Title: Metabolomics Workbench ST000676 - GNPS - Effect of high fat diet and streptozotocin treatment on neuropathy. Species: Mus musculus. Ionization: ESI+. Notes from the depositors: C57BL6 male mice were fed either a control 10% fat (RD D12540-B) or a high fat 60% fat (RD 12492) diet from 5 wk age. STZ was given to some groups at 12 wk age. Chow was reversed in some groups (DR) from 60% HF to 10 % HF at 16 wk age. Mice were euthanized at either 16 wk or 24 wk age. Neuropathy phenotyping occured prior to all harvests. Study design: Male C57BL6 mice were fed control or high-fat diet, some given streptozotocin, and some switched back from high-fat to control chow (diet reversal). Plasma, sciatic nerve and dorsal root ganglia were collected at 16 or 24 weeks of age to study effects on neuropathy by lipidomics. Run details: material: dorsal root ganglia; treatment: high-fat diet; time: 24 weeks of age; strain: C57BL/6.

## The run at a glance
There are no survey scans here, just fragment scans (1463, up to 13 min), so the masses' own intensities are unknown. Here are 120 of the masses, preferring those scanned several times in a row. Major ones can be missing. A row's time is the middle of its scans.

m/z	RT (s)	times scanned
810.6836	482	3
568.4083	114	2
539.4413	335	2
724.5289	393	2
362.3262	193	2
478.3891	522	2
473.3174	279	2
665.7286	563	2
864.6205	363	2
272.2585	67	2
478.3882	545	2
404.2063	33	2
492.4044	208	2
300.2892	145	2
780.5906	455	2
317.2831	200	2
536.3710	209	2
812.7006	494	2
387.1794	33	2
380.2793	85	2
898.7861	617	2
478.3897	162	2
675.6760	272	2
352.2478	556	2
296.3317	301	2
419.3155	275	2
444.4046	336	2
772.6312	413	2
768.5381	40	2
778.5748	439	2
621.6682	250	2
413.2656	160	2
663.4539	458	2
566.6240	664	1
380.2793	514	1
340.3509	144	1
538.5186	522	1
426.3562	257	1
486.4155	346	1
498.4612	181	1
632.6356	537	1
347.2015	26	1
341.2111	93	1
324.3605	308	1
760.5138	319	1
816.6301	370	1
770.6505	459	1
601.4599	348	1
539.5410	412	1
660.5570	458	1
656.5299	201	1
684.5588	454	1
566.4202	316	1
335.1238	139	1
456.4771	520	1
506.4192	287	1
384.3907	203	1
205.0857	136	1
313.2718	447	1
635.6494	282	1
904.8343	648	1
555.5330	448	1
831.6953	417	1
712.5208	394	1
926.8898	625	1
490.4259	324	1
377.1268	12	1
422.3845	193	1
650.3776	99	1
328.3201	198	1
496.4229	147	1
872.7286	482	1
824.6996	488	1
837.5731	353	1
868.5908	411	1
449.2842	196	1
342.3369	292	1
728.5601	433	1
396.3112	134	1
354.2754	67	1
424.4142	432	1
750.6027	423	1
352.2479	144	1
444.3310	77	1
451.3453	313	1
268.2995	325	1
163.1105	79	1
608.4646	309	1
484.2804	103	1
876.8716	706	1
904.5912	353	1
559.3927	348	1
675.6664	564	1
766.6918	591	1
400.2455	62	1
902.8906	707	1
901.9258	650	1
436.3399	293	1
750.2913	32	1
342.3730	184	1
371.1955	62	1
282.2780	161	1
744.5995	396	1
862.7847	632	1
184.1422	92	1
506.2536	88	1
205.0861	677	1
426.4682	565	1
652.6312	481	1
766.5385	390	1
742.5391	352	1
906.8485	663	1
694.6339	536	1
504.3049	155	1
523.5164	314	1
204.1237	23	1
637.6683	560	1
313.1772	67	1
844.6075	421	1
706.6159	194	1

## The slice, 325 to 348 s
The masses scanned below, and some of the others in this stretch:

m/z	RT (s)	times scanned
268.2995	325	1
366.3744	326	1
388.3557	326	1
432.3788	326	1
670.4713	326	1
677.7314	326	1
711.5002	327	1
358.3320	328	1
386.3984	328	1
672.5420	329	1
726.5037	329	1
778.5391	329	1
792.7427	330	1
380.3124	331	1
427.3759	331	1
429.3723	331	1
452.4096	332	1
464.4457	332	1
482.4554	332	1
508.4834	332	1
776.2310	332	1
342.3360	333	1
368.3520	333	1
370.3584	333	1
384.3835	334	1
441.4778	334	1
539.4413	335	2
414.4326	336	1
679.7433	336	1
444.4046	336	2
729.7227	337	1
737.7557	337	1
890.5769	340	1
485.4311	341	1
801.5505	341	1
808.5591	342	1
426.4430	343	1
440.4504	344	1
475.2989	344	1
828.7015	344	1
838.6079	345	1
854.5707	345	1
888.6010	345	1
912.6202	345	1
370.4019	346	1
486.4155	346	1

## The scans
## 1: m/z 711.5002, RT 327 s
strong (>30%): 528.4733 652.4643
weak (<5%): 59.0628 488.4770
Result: Tentative composition C42H67N2O7+. Another ion of the same compound would help confirm this.

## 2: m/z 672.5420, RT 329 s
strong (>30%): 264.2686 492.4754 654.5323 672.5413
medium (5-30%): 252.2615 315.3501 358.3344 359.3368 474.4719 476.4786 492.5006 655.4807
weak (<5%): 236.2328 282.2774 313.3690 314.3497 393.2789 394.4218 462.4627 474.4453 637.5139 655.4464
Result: Level 3: HexCer 18:1;O2/14:0 | C38H73NO8 | [M+H]+. Double-bond positions are not determined.
Peak formulas, by exact mass: 672.5413 C38H74NO8+ precursor; 654.5323 C38H72NO7+ (H2O lost); 492.4754 C32H62NO2+; 282.2774 C18H36NO+; 264.2686 C18H34N+

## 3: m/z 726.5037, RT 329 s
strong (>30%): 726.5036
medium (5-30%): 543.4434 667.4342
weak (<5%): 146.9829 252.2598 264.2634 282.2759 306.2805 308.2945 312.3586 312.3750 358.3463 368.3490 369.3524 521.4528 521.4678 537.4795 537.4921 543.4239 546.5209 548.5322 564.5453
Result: Likely formula C38H74NO8P ([M+Na]+, ion C38H74NNaO8P+). Estimated probability 0.98.
Peak formulas, by exact mass: 726.5036 C38H74NNaO8P+ precursor; 667.4342 C35H65NaO8P+ (C3H9N lost); 543.4434 C35H59O4+; 369.3524 C27H45+; 308.2945 C20H38NO+; 306.2805 C20H36NO+

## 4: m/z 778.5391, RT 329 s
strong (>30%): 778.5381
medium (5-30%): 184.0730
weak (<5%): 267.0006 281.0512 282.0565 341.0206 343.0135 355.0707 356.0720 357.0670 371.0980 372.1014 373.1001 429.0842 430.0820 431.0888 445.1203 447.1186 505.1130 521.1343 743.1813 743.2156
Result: Lipid: PC 36:6 (C44H76NO8P, [M+H]+). Sum composition; the individual chains are not resolved.
Peak formulas, by exact mass: 778.5381 C44H77NO8P+ precursor; 355.0707 C19H16O5P+; 184.0730 C5H15NO4P+

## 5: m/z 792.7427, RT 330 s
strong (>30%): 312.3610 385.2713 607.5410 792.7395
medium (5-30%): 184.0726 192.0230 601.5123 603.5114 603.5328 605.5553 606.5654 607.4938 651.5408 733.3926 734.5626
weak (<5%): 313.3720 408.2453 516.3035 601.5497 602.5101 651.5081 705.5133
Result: Tentative composition C50H98NO5+.

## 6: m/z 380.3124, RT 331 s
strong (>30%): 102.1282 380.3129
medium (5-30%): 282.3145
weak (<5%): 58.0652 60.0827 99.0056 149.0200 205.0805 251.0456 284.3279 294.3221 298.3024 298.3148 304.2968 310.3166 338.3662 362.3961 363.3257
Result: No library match. No confident formula. By mass alone: 102.1282 C6H16N+, 58.0652 C3H8N+.

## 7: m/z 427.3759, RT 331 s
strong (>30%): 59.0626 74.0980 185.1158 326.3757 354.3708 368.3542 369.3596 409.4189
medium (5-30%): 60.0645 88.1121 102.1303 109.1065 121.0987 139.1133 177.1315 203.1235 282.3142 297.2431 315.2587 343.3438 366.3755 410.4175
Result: Likely formula C26H50O4 ([M+H]+, ion C26H51O4+).

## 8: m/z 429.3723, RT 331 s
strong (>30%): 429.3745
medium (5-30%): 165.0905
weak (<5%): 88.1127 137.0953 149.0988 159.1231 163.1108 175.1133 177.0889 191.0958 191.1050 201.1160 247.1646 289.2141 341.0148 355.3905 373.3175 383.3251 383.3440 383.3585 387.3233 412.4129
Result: The ion is C29H49O2+.

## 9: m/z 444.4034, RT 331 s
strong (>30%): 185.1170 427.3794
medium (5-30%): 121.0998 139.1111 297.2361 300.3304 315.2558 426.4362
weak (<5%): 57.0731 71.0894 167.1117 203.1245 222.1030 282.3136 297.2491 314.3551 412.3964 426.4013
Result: Elutes with scan 7, and together they fit one molecule, C26H50O4, as [M+H]+ there and [M+NH4]+ here. Without that clue: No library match. Ranked ion formulas (unconfirmed): C26H54NO4+, score 0.87. The first would be C26H50O4 as [M+NH4]+. If C26H54NO4+: peaks explained: 427.3794 C26H51O4+, 185.1170 C10H17O3+, 139.1111 C9H15O+.

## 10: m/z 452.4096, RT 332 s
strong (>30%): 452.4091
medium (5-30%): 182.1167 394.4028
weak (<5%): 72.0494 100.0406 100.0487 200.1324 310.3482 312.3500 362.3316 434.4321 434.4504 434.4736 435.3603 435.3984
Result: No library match. Ranked ion formulas (unconfirmed): C28H54NO3+, score 0.60. The first would be C28H53NO3 as [M+H]+. If C28H54NO3+: assigned ions: 394.4028 C26H52NO+, 182.1167 C10H16NO2+.

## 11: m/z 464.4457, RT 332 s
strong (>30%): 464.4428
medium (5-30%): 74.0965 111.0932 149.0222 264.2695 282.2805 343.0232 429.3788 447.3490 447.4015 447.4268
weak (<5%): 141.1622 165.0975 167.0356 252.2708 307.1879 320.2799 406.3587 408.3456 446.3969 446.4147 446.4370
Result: Level 4: C30H58NO2+.
Peak formulas, by exact mass: 464.4428 C30H58NO2+ precursor; 446.4370 C30H56NO+ (H2O lost); 282.2805 C18H36NO+; 264.2695 C18H34N+; 74.0965 C4H12N+

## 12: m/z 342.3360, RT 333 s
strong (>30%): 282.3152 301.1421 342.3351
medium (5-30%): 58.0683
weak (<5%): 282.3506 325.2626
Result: Tentative composition C21H44NO2+. Estimated probability 0.69.
Peak formulas, by exact mass: 342.3351 C21H44NO2+ precursor; 282.3152 C19H40N+ (C2H4O2 lost)

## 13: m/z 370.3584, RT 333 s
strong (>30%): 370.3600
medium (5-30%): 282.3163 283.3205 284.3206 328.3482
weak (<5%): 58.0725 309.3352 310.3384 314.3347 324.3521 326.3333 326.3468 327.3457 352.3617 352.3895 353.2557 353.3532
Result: Tentative composition C23H46NO2+. The selected precursor is its M+2 isotope peak.

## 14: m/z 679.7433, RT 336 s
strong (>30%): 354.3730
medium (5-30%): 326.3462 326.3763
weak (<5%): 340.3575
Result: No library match. Ranked ion formulas (unconfirmed): C45H95N2O+, score 0.30.

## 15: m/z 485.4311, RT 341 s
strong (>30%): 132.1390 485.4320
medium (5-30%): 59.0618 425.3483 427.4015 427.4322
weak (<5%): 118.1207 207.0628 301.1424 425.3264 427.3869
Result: Tentative composition C28H57N2O4+. Another ion of the same compound would help confirm this. Estimated probability 0.75.
Peak formulas, by exact mass: 485.4320 C28H57N2O4+ precursor; 427.3869 C25H51N2O3+ (C3H6O lost); 132.1390 C7H18NO+

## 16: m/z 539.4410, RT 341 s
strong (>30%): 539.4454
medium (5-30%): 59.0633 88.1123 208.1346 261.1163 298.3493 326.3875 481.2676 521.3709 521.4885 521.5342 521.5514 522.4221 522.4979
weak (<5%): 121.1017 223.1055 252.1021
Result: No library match. No confident formula. By mass alone: 121.1017 C9H13+, 88.1123 C5H14N+.

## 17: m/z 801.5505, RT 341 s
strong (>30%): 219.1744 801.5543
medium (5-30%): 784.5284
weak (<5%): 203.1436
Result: [M+NH4]+ of C48H69N3O6; best candidate, uncertain: Irganox 3114, CC(C)(C)c1cc(Cn2c(=O)n(Cc3cc(C(C)(C)C)c(O)c(C(C)(C)C)c3)c(=O)n(Cc3cc(C(C)(C)C)c(O)c(C(C)(C)C)c3)c2=O)cc(C(C)(C)C)c1O. Estimated probability 0.65. Likely class: Benzene and substituted derivatives.
Ranked candidates for C48H69N3O6 [M+NH4]+: Irganox 3114, CC(C)(C)c1cc(Cn2c(=O)n(Cc3cc(C(C)(C)C)c(O)c(C(C)(C)C)c3)c(=O)n(Cc3cc(C(C)(C)C)c(O)c(C(C)(C)C)c3)c2=O)cc(C(C)(C)C)c1O 65%; none of these 35%
Peak formulas, by exact mass: 801.5543 C48H73N4O6+ precursor; 784.5284 C48H70N3O6+ (NH3 lost); 219.1744 C15H23O+

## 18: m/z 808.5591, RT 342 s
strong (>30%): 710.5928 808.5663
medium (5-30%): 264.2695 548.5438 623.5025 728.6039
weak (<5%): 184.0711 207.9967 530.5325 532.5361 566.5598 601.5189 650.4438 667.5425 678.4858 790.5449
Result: Likely formula C42H81NO11S ([M+H]+, ion C42H82NO11S+). Estimated probability 0.96. Likely class: Sphingolipids.
Ranked candidates for C42H81NO11S [M+H]+: CCCCCCCCCCCCCC=CC(O)C(COC1OC(CO)C(OS(=O)(=O)O)C(O)C1O)NC(=O)CCCCCCCCCCCCCCCCC 23%; CCCCCC=CC(O)C(COC1OC(CO)C(O)C(OSOOO)C1O)NC(=O)CCCCCCCCCCCCCCCCCCCCCCCCC 4%; none of these 73%
Peak formulas, by exact mass: 808.5663 C42H82NO11S+ precursor; 728.6039 C42H82NO8+ (SO3 lost); 710.5928 C42H80NO7+ (H2O4S lost); 650.4438 C33H64NO11+; 530.5325 C36H68NO+; 264.2695 C18H34N+

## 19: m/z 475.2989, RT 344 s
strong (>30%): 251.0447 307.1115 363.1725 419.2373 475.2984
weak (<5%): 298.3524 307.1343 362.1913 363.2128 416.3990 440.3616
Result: Tentative composition C28H44O4P+. Another ion of the same compound would help confirm this.

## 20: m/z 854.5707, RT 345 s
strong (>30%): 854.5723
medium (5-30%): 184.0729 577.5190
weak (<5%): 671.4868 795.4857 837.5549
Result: Tentative composition C43H85NO13P+. Estimated probability 0.59.
Peak formulas, by exact mass: 854.5723 C43H85NO13P+ precursor; 577.5190 C37H69O4+; 184.0729 C5H15NO4P+

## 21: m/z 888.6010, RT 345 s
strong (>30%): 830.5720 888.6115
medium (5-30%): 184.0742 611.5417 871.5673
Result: Probably PI O-38:5, C47H83O12P, as [M+NH4]+. This scan alone may not settle the call. Estimated probability 0.70.
Peak formulas, by exact mass: 871.5673 C47H84O12P+ (NH3 lost); 830.5720 C45H83O11P+•; 611.5417 C41H71O3+; 184.0742 C5H15NO4P+

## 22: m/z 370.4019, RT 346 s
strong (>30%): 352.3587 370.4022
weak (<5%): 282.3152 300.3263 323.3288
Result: Tentative composition C24H52NO+. This scan alone may not settle the call. Some main peaks are unassigned, so the spectrum may be mixed.

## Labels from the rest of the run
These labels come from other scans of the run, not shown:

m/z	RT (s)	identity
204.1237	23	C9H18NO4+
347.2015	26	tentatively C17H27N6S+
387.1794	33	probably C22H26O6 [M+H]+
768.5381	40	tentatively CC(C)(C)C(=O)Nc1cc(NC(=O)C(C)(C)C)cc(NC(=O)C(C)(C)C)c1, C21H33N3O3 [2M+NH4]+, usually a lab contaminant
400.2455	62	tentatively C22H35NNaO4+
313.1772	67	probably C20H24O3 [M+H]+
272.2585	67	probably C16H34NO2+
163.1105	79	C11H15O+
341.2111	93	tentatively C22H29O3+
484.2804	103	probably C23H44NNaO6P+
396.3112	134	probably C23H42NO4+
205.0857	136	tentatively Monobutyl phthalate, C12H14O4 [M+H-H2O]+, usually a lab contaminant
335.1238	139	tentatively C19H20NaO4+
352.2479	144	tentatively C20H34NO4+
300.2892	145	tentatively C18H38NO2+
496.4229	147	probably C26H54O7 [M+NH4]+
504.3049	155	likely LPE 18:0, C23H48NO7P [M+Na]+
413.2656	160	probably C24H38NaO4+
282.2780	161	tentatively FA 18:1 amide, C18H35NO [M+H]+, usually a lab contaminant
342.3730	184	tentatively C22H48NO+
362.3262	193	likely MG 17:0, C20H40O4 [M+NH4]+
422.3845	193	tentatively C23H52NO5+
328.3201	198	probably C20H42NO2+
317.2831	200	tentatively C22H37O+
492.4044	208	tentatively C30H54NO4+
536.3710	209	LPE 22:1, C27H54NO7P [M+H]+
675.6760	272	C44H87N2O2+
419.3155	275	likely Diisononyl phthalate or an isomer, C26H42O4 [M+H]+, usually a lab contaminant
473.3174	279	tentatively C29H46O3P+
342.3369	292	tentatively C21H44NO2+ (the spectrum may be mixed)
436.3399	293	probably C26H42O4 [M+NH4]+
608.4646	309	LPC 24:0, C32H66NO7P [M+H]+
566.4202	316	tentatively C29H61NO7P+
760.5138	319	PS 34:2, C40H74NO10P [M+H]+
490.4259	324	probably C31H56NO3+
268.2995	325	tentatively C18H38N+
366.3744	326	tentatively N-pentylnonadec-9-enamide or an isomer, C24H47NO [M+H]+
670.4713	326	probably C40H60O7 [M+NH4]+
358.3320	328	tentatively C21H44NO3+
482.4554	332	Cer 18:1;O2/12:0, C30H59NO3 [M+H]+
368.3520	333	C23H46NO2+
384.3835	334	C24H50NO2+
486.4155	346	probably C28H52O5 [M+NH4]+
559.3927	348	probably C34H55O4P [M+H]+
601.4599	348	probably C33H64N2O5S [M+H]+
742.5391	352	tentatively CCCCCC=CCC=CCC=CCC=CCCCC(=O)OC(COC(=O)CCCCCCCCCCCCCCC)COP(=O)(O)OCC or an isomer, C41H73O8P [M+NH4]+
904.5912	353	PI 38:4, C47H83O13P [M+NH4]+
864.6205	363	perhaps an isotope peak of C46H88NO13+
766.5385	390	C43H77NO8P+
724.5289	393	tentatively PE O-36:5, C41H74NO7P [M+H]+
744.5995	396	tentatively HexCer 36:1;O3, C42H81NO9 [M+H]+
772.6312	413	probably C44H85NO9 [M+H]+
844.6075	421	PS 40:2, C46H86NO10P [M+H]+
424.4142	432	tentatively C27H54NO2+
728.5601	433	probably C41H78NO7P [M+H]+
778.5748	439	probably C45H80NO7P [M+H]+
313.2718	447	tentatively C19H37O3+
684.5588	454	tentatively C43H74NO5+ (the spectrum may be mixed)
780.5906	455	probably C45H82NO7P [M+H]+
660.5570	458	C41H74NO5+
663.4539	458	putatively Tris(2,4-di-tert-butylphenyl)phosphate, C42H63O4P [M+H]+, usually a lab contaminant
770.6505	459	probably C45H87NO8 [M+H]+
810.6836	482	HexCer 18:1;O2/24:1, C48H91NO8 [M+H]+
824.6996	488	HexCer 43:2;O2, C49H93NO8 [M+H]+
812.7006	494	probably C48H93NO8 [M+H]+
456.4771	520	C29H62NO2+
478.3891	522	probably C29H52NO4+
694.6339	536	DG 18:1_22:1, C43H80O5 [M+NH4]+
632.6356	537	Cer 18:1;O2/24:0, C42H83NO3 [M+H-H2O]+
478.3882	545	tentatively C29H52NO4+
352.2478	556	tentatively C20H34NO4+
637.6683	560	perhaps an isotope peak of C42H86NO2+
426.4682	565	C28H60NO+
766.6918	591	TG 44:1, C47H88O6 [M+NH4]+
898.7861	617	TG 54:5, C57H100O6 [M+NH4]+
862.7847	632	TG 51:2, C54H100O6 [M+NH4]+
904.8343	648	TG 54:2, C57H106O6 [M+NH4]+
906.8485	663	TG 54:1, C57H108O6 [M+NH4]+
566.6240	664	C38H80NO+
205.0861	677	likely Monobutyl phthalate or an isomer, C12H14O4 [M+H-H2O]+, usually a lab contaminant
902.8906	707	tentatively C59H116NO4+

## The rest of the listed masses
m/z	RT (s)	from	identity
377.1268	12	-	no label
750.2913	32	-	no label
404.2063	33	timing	probably [M+NH4]+ of the molecule that gives 387.1794 (C22H26O6)
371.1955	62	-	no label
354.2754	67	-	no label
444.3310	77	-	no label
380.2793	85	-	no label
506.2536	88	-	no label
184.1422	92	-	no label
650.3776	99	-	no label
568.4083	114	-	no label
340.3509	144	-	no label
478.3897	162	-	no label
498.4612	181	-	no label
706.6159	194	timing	probably [2M+NH4]+ of the molecule that gives 362.3262 (likely MG 17:0)
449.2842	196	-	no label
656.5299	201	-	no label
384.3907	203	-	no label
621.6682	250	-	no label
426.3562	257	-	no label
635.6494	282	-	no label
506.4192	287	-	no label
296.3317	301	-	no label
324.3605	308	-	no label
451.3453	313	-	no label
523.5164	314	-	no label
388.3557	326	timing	probably [M+Na]+ of the molecule that gives 366.3744 (tentatively N-pentylnonadec-9-enamide or an isomer)
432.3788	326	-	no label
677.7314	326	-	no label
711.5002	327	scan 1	tentatively C42H67N2O7+
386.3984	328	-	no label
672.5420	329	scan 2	HexCer 18:1;O2/14:0, C38H73NO8 [M+H]+
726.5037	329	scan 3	probably C38H74NO8P [M+Na]+
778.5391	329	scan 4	PC 36:6, C44H76NO8P [M+H]+
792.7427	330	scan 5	tentatively C50H98NO5+
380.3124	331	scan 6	no label
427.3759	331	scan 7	probably C26H50O4 [M+H]+
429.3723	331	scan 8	probably C29H49O2+
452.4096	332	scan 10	no label
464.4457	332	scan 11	C30H58NO2+
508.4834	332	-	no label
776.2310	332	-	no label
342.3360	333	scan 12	tentatively C21H44NO2+
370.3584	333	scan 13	perhaps an isotope peak of C23H46NO2+
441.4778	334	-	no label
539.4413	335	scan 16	no label
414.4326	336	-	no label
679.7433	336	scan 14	no label
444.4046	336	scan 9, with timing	probably [M+NH4]+ of the molecule that gives 427.3759 (C26H50O4)
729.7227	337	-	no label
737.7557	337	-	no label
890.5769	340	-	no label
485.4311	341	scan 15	tentatively C28H57N2O4+
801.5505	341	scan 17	tentatively Irganox 3114, C48H69N3O6 [M+NH4]+, usually a lab contaminant
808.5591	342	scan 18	probably C42H81NO11S [M+H]+
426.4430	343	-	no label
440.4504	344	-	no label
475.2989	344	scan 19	tentatively C28H44O4P+
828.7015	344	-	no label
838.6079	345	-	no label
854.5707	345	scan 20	tentatively C43H85NO13P+
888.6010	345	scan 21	likely PI O-38:5, C47H83O12P [M+NH4]+
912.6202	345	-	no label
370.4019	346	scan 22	tentatively C24H52NO+ (the spectrum may be mixed)
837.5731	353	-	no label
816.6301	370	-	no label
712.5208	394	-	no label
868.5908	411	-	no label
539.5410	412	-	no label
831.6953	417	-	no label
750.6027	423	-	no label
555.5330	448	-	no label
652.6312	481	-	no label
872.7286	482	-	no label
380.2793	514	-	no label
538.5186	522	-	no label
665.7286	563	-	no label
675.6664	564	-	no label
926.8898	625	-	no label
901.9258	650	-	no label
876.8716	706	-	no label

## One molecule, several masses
- At 33 s, 2 masses probably come from one molecule, C22H26O6: 387.1794 [M+H]+ and 404.2063 [M+NH4]+.
- At 193 s, 2 masses probably come from one molecule, likely MG 17:0 (C20H40O4): 362.3262 [M+NH4]+ and 706.6159 [2M+NH4]+.
- At 326 s, 2 masses probably come from one molecule, tentatively N-pentylnonadec-9-enamide or an isomer (C24H47NO): 366.3744 [M+H]+ and 388.3557 [M+Na]+.
- At 331 s, 2 masses probably come from one molecule, C26H50O4: 427.3759 [M+H]+ and 444.4046 [M+NH4]+.